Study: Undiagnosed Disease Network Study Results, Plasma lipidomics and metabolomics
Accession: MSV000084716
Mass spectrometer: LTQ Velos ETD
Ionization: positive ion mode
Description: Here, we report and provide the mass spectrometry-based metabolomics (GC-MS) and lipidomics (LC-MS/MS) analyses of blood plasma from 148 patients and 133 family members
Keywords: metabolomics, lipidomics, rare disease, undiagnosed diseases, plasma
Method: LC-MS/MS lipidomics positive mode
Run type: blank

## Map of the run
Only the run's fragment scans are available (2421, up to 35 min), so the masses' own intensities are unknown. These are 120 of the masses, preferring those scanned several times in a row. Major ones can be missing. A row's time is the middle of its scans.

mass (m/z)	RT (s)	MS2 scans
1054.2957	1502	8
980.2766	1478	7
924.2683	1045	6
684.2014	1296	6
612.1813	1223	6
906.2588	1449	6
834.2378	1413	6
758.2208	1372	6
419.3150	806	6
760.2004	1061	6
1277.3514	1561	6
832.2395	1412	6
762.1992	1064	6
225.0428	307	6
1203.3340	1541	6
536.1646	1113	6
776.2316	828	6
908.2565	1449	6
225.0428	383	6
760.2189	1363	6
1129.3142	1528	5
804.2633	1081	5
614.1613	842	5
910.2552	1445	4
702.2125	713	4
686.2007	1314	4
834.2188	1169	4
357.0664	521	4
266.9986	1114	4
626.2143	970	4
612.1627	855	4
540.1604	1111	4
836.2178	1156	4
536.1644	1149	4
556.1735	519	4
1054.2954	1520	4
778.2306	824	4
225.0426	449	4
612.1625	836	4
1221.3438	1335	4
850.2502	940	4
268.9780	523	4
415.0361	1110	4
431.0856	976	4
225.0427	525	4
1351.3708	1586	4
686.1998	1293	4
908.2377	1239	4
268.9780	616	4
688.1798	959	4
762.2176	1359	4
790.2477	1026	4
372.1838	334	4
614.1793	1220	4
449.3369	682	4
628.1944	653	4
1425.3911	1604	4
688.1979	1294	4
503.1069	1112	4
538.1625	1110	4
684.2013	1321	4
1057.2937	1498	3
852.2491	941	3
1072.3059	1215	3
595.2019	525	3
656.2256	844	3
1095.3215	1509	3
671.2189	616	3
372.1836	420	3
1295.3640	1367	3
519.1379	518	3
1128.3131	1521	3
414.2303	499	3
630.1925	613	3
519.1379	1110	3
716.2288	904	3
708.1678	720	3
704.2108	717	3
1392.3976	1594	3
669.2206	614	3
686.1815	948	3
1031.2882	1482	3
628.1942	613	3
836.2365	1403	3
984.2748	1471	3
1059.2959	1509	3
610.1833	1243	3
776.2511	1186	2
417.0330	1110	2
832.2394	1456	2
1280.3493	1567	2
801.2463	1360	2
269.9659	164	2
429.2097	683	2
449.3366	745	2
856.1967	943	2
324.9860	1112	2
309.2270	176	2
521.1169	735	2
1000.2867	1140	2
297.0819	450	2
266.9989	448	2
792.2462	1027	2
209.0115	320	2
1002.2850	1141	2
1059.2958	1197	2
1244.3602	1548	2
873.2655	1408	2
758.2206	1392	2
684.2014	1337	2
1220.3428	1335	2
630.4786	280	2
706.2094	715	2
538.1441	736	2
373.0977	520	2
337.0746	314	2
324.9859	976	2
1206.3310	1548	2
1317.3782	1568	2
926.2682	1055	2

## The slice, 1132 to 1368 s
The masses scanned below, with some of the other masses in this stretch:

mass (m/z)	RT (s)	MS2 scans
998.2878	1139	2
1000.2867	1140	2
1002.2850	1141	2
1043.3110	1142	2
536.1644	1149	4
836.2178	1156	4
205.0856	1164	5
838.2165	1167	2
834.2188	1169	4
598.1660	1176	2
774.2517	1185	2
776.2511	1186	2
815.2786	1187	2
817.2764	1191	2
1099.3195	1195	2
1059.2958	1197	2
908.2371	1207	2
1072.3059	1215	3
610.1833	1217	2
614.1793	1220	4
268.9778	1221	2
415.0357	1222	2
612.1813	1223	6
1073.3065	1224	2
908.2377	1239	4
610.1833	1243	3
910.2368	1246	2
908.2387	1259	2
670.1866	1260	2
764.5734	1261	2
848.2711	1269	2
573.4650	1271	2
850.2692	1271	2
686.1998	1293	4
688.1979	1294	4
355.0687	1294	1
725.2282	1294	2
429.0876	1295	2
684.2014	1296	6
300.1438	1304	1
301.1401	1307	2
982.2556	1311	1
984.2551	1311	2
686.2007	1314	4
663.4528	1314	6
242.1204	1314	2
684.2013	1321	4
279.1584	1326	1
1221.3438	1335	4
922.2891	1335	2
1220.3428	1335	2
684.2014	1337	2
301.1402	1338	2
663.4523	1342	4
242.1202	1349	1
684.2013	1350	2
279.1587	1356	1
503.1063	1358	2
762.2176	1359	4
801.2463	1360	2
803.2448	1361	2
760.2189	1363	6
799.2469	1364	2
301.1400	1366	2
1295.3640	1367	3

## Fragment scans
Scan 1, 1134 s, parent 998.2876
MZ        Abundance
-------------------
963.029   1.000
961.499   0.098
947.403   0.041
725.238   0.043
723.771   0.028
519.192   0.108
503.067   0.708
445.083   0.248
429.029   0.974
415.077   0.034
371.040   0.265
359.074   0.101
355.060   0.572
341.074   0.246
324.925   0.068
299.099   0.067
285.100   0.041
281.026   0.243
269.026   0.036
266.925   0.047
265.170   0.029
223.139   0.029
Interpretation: Reads as siloxane background ion. A better scan would help confirm this. Confidence 0.93.

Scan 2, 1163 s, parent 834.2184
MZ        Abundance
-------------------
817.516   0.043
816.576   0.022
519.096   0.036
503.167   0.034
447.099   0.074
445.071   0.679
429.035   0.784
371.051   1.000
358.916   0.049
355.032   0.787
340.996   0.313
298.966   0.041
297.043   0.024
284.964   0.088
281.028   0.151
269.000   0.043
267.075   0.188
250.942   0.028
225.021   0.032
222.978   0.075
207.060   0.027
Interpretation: Reads as siloxane background ion. A better scan would help confirm this. Confidence 0.93.

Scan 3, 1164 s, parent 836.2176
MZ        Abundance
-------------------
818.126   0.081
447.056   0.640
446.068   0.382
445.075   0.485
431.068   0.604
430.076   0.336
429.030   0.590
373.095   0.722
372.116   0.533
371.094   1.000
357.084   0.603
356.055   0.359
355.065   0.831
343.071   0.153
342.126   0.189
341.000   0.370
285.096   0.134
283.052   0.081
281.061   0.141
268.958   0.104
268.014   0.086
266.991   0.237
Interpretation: Reads as siloxane background ion. A better scan would help confirm this. Confidence 0.93.

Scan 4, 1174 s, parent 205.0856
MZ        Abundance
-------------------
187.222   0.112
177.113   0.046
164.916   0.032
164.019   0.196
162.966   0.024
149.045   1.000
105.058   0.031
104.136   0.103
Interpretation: Reads as siloxane background ion. A better scan would help confirm this. Confidence 0.93.

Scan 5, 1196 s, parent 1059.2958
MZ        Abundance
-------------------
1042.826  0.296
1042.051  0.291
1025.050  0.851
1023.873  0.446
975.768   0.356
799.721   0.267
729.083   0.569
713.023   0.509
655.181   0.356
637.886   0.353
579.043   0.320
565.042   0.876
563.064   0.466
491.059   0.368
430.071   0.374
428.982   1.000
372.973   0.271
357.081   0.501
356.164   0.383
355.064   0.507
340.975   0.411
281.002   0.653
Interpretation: Fragments: 729.083 C28H25O23+, 713.023 C30H17O21+, 357.081 C15H17O10+, 355.064 C15H15O10+. Best ion formula, uncertain: C49H55O26+.

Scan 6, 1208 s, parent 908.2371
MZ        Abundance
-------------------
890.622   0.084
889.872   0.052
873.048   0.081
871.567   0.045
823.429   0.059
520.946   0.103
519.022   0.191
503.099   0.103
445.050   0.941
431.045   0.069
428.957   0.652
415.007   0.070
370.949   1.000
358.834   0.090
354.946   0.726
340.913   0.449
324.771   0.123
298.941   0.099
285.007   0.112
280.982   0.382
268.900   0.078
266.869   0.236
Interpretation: Reads as siloxane background ion. A better scan would help confirm this. Confidence 0.93.

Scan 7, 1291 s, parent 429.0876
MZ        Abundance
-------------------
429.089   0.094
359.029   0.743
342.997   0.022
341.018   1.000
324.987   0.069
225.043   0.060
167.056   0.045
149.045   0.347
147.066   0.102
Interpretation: Reads as siloxane background ion. Confidence 0.95.

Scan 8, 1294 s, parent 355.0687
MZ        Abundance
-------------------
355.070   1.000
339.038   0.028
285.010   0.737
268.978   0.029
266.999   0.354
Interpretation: Reads as siloxane background ion. Confidence 0.95.

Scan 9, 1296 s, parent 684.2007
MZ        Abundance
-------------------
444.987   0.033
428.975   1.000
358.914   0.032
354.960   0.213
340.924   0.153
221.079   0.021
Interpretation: Reads as siloxane background ion. A better scan would help confirm this. Confidence 0.93.

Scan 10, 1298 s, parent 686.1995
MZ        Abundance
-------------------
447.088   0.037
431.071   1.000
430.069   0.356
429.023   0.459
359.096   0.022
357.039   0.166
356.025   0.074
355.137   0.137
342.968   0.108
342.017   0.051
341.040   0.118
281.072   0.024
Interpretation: Reads as siloxane background ion. A better scan would help confirm this. Confidence 0.93.

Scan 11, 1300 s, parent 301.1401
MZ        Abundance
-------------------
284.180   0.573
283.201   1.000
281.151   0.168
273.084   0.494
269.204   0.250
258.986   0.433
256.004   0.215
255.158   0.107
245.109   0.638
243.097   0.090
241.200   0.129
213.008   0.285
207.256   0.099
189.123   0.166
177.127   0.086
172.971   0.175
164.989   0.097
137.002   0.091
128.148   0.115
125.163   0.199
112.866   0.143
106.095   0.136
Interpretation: The ion is C16H22NaO4+. This ion alone may not settle the call.

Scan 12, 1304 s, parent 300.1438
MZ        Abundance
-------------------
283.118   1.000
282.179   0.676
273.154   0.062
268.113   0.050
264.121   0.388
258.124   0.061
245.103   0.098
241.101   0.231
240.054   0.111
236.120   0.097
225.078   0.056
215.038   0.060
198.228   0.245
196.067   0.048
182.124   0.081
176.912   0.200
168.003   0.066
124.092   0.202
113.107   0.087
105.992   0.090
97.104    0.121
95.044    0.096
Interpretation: Losses from the precursor: NH3 to 283.118. By mass alone: 113.107 C6H13N2+.

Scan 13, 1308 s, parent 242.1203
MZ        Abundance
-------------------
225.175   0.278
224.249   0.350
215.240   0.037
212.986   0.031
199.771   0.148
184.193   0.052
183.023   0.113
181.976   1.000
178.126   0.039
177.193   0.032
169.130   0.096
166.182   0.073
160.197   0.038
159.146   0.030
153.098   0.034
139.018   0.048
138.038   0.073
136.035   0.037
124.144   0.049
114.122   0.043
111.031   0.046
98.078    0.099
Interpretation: Best ion formula, uncertain: C12H20NO2S+. A better scan would help confirm this. Much of the strong signal is not assigned to this ion.

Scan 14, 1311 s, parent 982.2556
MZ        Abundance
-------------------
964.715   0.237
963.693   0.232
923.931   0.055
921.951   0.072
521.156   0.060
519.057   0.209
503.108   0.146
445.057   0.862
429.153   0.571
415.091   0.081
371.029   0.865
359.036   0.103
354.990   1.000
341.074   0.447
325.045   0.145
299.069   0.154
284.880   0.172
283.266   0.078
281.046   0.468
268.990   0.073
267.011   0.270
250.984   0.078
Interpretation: Reads as siloxane background ion. A better scan would help confirm this. Confidence 0.93.

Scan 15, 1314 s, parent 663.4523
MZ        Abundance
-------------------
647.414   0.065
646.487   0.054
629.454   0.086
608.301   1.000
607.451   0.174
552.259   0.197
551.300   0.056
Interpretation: The ion is C42H64O4P+. A better scan would help confirm this. Much of the strong signal is not assigned to this ion.

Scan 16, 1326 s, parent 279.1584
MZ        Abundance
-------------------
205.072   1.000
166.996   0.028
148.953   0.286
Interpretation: The ion is C16H23O4+. A better scan would help confirm this. Much of the strong signal is not assigned to this ion.

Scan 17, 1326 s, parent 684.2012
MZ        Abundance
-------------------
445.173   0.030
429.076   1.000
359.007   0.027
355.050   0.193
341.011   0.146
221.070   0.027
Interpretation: Reads as siloxane background ion. A better scan would help confirm this. Confidence 0.93.

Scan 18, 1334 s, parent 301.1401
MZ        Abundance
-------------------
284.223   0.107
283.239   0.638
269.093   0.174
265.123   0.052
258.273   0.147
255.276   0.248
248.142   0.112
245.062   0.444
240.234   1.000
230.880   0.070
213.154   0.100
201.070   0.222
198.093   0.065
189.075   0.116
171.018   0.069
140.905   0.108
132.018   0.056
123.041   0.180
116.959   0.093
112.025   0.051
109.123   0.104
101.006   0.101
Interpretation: The ion is C16H22NaO4+. This ion alone may not settle the call. Much of the strong signal is not assigned to this ion.

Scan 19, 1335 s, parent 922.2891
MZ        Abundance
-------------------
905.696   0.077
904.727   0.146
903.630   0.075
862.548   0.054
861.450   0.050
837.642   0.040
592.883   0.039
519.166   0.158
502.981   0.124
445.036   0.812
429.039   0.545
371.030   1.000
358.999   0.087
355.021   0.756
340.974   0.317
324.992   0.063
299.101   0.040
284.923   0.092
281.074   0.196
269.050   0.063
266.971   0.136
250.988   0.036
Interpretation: Reads as siloxane background ion. A better scan would help confirm this. Confidence 0.93.

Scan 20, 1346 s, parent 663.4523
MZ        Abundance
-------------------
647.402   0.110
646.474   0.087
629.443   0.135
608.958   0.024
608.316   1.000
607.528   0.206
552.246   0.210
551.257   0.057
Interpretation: The ion is C42H64O4P+. A better scan would help confirm this. Much of the strong signal is not assigned to this ion.

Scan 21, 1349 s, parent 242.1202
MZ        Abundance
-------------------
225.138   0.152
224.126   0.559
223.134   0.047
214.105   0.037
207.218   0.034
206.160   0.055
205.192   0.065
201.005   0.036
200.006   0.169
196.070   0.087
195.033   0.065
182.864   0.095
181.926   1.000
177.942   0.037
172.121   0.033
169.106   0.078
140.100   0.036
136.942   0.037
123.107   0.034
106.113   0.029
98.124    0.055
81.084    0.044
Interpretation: Best ion formula, uncertain: C12H20NO2S+. A better scan would help confirm this. Much of the strong signal is not assigned to this ion.

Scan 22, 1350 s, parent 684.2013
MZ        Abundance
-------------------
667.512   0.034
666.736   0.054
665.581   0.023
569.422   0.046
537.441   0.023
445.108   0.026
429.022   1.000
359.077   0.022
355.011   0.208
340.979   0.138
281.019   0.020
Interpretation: Reads as siloxane background ion. A better scan would help confirm this. Confidence 0.93.

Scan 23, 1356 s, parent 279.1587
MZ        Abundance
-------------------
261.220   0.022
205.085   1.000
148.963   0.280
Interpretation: C16H23O4+; most likely C16H22O4 as [M+H]+. No structure assigned. Confidence 0.78.

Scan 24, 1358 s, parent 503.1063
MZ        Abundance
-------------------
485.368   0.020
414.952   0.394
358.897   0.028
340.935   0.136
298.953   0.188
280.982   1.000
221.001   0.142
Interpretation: Reads as inorganic or metal-containing ion. Confidence 0.80.

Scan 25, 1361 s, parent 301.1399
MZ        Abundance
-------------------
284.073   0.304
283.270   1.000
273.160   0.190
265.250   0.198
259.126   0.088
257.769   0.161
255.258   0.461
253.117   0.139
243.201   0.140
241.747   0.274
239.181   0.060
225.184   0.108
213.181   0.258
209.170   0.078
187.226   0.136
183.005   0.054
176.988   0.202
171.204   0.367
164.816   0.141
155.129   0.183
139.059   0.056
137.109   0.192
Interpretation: Best ion formula, uncertain: C16H22NaO4+. A better scan would help confirm this.

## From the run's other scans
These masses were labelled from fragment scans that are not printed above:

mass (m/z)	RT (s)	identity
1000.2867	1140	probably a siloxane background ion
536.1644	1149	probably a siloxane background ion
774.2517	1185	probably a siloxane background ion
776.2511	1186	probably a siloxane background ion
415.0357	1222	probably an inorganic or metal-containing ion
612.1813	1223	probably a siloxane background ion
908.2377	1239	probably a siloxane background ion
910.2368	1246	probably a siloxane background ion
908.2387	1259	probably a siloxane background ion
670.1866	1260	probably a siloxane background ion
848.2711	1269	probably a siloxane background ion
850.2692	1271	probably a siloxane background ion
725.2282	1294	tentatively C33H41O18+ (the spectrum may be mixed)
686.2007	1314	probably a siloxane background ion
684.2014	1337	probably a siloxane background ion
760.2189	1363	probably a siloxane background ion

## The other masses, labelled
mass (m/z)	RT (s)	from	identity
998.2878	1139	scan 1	probably a siloxane background ion
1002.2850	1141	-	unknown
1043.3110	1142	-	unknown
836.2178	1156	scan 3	probably a siloxane background ion
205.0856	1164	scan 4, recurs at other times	probably a siloxane background ion (perhaps background, or a peak's tail)
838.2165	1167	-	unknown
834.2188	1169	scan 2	probably a siloxane background ion
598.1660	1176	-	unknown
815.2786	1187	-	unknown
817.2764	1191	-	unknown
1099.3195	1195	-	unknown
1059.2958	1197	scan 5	tentatively C49H55O26+
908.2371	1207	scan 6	probably a siloxane background ion
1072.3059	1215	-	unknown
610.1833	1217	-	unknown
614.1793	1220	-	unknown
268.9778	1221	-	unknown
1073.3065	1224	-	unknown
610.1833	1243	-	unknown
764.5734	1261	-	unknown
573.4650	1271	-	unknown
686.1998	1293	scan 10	probably a siloxane background ion
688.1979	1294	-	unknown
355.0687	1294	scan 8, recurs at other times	probably a siloxane background ion (perhaps background, or a peak's tail)
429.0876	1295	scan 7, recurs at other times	probably a siloxane background ion (perhaps background, or a peak's tail)
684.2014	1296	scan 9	probably a siloxane background ion
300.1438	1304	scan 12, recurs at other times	unknown (perhaps background, or a peak's tail)
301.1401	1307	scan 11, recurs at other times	probably C16H22NaO4+ (perhaps background, or a peak's tail)
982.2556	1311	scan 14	probably a siloxane background ion
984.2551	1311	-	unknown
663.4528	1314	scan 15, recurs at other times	probably C42H64O4P+ (the spectrum may be mixed) (perhaps background, or a peak's tail)
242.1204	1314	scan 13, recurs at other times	tentatively C12H20NO2S+ (the spectrum may be mixed) (perhaps background, or a peak's tail)
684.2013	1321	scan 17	probably a siloxane background ion
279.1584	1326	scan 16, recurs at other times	probably C16H23O4+ (the spectrum may be mixed) (perhaps background, or a peak's tail)
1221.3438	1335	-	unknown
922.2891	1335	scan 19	probably a siloxane background ion
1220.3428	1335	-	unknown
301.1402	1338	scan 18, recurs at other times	probably C16H22NaO4+ (the spectrum may be mixed) (perhaps background, or a peak's tail)
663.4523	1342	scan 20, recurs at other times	probably C42H64O4P+ (the spectrum may be mixed) (perhaps background, or a peak's tail)
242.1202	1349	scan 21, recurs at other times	tentatively C12H20NO2S+ (the spectrum may be mixed) (perhaps background, or a peak's tail)
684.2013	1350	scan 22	probably a siloxane background ion
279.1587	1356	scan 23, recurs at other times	probably C16H22O4 [M+H]+ (perhaps background, or a peak's tail)
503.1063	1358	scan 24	probably an inorganic or metal-containing ion
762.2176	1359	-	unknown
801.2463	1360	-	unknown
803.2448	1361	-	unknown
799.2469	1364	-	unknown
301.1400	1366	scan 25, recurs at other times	tentatively C16H22NaO4+ (perhaps background, or a peak's tail)
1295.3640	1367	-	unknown